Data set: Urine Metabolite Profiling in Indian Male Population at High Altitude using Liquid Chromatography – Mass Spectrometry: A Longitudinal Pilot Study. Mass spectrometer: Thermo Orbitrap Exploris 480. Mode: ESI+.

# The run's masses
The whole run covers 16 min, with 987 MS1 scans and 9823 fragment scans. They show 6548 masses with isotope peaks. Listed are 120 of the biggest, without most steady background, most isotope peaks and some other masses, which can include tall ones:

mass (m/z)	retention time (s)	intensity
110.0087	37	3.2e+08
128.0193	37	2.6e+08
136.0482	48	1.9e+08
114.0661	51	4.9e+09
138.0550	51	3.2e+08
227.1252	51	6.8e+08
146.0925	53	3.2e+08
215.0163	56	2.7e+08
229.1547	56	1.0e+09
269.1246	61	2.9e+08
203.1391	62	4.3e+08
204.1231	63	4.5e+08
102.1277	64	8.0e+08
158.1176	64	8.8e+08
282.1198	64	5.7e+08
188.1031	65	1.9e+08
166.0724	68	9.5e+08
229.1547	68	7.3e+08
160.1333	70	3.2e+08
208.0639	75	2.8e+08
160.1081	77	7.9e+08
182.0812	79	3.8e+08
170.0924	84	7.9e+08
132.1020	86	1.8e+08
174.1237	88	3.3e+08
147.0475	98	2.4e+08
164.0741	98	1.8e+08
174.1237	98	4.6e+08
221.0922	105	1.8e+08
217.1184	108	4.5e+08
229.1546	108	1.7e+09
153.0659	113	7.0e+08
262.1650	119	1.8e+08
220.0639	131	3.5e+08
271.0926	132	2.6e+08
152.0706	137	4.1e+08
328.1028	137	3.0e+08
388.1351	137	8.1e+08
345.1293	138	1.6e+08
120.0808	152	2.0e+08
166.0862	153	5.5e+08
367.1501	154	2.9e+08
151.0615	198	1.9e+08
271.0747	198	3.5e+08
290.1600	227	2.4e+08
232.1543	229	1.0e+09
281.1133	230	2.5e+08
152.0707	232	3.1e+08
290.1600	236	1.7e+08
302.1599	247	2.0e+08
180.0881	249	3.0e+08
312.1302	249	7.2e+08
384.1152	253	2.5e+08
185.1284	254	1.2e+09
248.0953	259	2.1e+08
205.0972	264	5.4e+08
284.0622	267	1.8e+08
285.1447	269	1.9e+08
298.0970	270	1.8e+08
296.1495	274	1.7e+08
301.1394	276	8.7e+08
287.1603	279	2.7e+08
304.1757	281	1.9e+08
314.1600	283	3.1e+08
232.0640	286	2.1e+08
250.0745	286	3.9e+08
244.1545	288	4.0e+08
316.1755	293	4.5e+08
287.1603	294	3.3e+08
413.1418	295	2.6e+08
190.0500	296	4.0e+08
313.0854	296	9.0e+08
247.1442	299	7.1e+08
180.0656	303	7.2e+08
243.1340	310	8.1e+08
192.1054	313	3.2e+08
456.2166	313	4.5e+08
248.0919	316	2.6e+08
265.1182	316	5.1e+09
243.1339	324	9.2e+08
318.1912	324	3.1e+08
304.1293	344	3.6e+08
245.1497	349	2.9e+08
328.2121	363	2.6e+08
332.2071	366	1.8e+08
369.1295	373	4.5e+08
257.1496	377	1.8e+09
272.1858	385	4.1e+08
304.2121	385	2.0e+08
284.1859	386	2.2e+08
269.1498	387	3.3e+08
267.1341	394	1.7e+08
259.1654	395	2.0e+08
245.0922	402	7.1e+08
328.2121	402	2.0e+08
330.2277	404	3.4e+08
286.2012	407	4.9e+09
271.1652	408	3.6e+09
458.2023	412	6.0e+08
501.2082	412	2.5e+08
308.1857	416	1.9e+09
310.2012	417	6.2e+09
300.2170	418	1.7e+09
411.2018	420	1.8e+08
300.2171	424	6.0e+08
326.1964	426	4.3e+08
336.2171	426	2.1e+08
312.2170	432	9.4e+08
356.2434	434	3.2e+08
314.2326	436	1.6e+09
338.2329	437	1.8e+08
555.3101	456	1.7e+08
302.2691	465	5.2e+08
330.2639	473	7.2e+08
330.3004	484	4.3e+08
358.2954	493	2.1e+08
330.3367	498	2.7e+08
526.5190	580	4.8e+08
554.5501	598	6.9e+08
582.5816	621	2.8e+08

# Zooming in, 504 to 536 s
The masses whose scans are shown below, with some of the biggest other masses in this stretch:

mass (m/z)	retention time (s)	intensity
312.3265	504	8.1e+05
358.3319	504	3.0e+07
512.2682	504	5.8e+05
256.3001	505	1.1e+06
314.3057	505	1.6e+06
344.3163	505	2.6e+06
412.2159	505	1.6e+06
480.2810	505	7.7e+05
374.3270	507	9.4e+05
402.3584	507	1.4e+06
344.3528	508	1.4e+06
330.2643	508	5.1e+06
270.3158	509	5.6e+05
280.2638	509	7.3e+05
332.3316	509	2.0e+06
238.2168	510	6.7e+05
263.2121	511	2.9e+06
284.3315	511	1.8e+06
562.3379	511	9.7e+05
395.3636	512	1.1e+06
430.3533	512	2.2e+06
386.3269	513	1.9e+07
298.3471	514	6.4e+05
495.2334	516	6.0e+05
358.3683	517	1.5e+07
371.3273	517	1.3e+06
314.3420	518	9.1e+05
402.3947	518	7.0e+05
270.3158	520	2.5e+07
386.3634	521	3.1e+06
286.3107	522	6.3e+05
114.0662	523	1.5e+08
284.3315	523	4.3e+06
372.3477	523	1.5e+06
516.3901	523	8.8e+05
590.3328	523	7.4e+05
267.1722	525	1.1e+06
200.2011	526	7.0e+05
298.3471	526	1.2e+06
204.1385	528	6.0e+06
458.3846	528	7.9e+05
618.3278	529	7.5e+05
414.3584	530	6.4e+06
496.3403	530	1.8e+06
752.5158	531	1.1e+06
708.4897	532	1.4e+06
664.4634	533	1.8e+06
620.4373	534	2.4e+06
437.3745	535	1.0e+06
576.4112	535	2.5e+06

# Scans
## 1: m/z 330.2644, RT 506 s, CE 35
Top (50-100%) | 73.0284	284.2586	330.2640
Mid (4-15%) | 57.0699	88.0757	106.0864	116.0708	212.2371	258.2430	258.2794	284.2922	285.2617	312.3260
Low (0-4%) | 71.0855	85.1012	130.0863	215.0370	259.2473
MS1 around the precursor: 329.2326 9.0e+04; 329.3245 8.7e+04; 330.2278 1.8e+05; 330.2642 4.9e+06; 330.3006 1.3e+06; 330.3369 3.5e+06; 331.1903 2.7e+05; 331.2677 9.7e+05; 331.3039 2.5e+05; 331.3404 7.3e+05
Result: Ion formula C18H36NO4+; adduct and structure open.
Fragment ions:
- 57.0699 C4H9+
- 71.0855 C5H11+
- 73.0284 C3H5O2+
- 88.0757 C4H10NO+
- 106.0864 C4H12NO2+
- 116.0708 C5H10NO2+
- 212.2371 C14H30N+ (loss of C4H6O4)
- 258.2430 C15H32NO2+ (loss of C3H4O2)
- 258.2794 C16H36NO+ (loss of C2O3)
- 284.2586 C17H34NO2+ (loss of CH2O2)
- 330.2640 C18H36NO4+ (precursor)

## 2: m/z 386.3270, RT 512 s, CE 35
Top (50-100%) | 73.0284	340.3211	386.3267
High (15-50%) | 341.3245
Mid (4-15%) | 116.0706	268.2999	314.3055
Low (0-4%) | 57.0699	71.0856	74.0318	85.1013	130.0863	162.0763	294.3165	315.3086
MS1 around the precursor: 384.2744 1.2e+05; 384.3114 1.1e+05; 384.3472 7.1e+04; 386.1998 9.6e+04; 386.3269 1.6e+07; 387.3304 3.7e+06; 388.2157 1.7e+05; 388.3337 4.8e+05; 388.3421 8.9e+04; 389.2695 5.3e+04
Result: Tentative composition C22H44NO4+.
Fragment ions:
- 57.0699 C4H9+
- 73.0284 C3H5O2+
- 116.0706 C5H10NO2+
- 130.0863 C6H12NO2+
- 268.2999 C18H38N+ (loss of C4H6O4)
- 314.3055 C19H40NO2+ (loss of C3H4O2)
- 340.3211 C21H42NO2+ (loss of CH2O2)
- 386.3267 C22H44NO4+ (precursor)

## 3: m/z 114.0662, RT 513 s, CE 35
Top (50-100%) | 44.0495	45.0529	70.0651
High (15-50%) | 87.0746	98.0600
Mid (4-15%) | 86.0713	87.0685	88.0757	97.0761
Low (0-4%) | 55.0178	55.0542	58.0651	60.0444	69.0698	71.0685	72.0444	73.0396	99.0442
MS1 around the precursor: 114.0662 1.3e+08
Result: C4H8N3O+; most likely C4H7N3O as [M+H]+. No structure assigned.

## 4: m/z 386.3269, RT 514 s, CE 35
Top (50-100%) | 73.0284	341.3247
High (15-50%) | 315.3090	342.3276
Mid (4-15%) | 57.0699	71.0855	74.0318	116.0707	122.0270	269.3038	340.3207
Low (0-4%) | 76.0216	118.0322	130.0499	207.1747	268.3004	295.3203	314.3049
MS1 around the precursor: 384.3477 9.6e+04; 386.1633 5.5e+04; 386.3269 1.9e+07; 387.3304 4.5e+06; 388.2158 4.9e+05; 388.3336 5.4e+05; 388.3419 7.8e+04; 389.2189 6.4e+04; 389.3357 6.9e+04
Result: Tentative composition C22H44NO4+. Some main peaks are unassigned, so the spectrum may be mixed.

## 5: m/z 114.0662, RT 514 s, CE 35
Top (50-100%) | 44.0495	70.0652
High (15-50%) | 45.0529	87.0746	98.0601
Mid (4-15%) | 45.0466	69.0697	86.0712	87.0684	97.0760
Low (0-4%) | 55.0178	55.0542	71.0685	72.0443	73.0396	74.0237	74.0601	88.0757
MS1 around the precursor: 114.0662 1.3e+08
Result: C4H8N3O+; most likely C4H7N3O as [M+H]+. No structure assigned.

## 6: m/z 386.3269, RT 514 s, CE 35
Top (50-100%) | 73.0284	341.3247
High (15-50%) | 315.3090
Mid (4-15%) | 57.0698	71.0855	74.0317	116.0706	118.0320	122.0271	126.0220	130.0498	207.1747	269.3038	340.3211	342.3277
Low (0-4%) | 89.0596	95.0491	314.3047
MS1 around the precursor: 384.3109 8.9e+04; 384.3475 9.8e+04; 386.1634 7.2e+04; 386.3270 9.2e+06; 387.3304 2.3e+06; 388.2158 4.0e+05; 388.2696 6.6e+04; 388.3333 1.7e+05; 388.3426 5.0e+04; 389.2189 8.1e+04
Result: Tentative composition C22H44NO4+. Some main peaks are unassigned, so the spectrum may be mixed.

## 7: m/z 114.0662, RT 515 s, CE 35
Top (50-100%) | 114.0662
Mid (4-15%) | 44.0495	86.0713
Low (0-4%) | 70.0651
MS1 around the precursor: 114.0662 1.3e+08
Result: C4H8N3O+; most likely C4H7N3O as [M+H]+. No structure assigned.
Candidates for C4H7N3O [M+H]+, with the chance of each:
- Creatinine, CN1CC(=O)NC1=N: 0.30
- other: 0.70
Fragment ions:
- 44.0495 C2H6N+ (loss of C2H2N2O)
- 86.0713 C3H8N3+ (loss of CO)
- 114.0662 C4H8N3O+ (precursor)

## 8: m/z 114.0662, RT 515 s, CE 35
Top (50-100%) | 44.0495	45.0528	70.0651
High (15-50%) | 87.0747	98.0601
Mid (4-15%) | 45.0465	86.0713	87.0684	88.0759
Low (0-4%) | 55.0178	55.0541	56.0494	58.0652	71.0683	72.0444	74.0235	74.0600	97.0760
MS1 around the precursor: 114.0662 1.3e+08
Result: Ion formula C4H8N3O+; adduct and structure open.

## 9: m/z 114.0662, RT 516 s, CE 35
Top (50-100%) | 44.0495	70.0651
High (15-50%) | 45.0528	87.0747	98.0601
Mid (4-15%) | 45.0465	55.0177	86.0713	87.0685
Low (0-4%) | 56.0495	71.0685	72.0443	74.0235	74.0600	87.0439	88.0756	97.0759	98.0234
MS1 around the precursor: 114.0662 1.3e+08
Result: C4H8N3O+; most likely C4H7N3O as [M+H]+. No structure assigned.

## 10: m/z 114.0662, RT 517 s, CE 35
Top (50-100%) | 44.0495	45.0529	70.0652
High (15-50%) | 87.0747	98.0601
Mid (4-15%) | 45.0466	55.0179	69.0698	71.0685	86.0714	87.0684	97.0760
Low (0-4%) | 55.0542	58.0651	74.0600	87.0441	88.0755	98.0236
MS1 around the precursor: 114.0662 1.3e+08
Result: C4H8N3O+; most likely C4H7N3O as [M+H]+. No structure assigned.

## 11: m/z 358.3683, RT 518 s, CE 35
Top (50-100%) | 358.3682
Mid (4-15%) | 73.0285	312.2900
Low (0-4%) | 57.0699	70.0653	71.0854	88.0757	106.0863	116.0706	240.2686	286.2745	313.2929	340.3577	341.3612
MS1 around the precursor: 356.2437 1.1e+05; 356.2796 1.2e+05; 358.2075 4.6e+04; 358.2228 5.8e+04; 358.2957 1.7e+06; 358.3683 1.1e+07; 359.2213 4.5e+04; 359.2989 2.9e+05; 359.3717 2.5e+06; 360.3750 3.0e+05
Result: Tentative composition C22H48NO2+.
Candidates, with the chance of each:
- Stearyldiethanolamine, CCCCCCCCCCCCCCCCCCN(CCO)CCO as [M+H]+: 0.14
- behenic-acid, CCCCCCCCCCCCCCCCCCCCCC(=O)O as [M+NH4]+: 0.10
- other: 0.76
Fragment ions:
- 57.0699 C4H9+
- 70.0653 C4H8N+
- 71.0854 C5H11+
- 73.0285 C3H5O2+
- 88.0757 C4H10NO+
- 106.0863 C4H12NO2+
- 240.2686 C16H34N+ (loss of C6H14O2)
- 286.2745 C17H36NO2+ (loss of C5H12)
- 340.3577 C22H46NO+ (loss of H2O)
- 358.3682 C22H48NO2+ (precursor)

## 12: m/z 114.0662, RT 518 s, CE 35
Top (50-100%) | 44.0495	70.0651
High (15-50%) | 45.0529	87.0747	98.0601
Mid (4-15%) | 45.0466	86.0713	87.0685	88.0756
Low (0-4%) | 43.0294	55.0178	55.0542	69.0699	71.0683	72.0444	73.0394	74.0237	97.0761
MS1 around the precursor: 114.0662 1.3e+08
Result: C4H8N3O+; most likely C4H7N3O as [M+H]+. No structure assigned.

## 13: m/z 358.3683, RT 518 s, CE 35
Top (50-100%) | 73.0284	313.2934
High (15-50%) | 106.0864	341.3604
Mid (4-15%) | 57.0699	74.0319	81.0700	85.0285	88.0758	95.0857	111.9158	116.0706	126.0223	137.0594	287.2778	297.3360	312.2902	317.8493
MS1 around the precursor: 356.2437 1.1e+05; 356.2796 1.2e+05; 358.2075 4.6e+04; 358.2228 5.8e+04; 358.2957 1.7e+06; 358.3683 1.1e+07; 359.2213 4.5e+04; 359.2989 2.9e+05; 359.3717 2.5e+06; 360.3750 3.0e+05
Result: Tentative composition C22H48NO2+. A better scan would help confirm this. Some main peaks are unassigned, so the spectrum may be mixed.

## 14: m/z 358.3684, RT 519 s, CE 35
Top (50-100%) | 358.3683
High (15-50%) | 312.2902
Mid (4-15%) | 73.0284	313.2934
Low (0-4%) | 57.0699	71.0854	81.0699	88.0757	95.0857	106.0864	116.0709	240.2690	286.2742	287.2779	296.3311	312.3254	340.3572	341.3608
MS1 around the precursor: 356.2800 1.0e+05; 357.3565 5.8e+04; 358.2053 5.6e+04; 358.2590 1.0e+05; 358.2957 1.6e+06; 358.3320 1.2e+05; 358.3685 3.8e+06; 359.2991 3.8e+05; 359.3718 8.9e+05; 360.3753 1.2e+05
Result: Tentative composition C22H48NO2+.
Candidates, with the chance of each:
- Stearyldiethanolamine, CCCCCCCCCCCCCCCCCCN(CCO)CCO as [M+H]+: 0.14
- behenic-acid, CCCCCCCCCCCCCCCCCCCCCC(=O)O as [M+NH4]+: 0.10
- other: 0.76
Fragment ions:
- 57.0699 C4H9+
- 71.0854 C5H11+
- 73.0284 C3H5O2+
- 81.0699 C6H9+
- 88.0757 C4H10NO+
- 95.0857 C7H11+
- 106.0864 C4H12NO2+
- 240.2690 C16H34N+ (loss of C6H14O2)
- 286.2742 C17H36NO2+ (loss of C5H12)
- 296.3311 C20H42N+ (loss of C2H6O2)
- 312.3254 C20H42NO+ (loss of C2H6O)
- 340.3572 C22H46NO+ (loss of H2O)
- 358.3683 C22H48NO2+ (precursor)

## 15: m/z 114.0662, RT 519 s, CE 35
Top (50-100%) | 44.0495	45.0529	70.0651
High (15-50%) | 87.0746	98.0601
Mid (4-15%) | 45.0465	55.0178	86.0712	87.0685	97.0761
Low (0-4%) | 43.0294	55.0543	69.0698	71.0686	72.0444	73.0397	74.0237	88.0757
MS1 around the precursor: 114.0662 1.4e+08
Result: C4H8N3O+; most likely C4H7N3O as [M+H]+. No structure assigned.

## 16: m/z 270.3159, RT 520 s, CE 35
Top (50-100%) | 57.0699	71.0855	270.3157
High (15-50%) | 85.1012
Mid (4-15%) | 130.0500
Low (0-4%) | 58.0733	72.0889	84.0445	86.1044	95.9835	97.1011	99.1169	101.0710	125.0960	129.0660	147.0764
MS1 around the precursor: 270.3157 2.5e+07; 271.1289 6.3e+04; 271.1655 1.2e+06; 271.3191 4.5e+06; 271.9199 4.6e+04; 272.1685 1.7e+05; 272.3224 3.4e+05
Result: Ion formula C18H40N+; adduct and structure open.
Fragment ions:
- 57.0699 C4H9+
- 71.0855 C5H11+ (loss of C13H29N)
- 85.1012 C6H13+ (loss of C12H27N)
- 270.3157 C18H40N+ (precursor)

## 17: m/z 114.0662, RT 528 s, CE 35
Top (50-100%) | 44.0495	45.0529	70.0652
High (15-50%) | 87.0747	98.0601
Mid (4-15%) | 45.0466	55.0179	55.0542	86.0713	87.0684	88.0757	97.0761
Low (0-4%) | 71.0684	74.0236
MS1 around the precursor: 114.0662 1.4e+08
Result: Ion formula C4H8N3O+; adduct and structure open.

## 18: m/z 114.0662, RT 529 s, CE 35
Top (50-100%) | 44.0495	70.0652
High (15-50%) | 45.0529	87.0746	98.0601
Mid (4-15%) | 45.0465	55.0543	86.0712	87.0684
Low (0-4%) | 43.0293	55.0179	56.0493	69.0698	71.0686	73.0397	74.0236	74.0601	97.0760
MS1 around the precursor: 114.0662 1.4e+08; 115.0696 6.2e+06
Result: C4H8N3O+; most likely C4H7N3O as [M+H]+. No structure assigned.

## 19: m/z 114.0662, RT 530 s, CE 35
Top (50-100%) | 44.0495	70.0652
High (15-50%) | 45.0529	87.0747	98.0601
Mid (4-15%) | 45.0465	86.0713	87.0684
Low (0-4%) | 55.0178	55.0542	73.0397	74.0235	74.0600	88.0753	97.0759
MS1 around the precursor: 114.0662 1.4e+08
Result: C4H8N3O+; most likely C4H7N3O as [M+H]+. No structure assigned.

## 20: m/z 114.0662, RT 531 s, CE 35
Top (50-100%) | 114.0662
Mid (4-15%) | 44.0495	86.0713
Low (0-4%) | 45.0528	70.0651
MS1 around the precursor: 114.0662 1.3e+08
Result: C4H8N3O+; most likely C4H7N3O as [M+H]+. No structure assigned.
Candidates for C4H7N3O [M+H]+, with the chance of each:
- Creatinine, Cn1cc(O)nc1N: 0.13
- other: 0.87
Fragment ions:
- 44.0495 C2H6N+ (loss of C2H2N2O)
- 86.0713 C3H8N3+ (loss of CO)
- 114.0662 C4H8N3O+ (precursor)

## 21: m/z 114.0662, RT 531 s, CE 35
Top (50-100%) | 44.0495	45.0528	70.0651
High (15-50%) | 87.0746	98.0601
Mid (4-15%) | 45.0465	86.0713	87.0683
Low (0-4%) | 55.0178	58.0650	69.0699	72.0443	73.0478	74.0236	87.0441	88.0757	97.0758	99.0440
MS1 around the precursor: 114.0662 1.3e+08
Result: C4H8N3O+; most likely C4H7N3O as [M+H]+. No structure assigned.

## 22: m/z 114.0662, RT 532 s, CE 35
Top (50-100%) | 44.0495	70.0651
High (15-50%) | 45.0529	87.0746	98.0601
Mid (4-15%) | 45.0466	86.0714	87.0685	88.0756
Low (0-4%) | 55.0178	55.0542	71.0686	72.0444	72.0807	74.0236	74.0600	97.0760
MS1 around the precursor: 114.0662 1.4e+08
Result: Ion formula C4H8N3O+; adduct and structure open.

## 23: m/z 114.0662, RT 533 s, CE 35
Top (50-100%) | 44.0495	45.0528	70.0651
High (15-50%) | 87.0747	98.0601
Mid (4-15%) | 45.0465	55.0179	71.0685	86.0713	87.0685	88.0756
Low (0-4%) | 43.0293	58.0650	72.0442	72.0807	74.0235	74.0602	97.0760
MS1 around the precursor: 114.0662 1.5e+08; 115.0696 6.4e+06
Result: Ion formula C4H8N3O+; adduct and structure open.

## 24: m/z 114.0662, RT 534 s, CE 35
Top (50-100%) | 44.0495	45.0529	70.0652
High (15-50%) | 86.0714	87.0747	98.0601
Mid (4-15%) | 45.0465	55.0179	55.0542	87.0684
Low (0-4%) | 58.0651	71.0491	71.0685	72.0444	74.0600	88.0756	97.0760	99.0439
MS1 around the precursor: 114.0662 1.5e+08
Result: Ion formula C4H8N3O+; adduct and structure open.

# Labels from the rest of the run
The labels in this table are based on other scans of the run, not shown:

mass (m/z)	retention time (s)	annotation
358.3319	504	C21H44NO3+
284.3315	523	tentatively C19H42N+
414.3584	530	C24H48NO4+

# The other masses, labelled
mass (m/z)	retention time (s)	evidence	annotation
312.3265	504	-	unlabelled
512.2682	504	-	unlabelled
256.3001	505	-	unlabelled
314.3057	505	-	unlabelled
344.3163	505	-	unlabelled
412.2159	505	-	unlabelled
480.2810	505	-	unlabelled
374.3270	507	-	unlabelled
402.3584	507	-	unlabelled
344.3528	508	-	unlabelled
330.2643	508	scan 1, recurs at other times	C18H36NO4+ (perhaps background, or a peak's tail)
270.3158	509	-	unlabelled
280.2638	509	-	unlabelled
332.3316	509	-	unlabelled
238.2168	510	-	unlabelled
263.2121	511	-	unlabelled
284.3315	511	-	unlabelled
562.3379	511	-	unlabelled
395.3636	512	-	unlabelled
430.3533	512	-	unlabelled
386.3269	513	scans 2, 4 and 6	tentatively C22H44NO4+
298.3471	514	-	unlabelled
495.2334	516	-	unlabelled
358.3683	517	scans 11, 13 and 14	tentatively C22H48NO2+
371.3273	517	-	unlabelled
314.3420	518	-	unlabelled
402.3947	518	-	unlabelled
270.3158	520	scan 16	C18H40N+
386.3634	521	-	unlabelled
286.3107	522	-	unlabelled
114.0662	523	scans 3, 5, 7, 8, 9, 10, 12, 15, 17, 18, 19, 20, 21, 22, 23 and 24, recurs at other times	probably C4H7N3O [M+H]+ (perhaps background, or a peak's tail)
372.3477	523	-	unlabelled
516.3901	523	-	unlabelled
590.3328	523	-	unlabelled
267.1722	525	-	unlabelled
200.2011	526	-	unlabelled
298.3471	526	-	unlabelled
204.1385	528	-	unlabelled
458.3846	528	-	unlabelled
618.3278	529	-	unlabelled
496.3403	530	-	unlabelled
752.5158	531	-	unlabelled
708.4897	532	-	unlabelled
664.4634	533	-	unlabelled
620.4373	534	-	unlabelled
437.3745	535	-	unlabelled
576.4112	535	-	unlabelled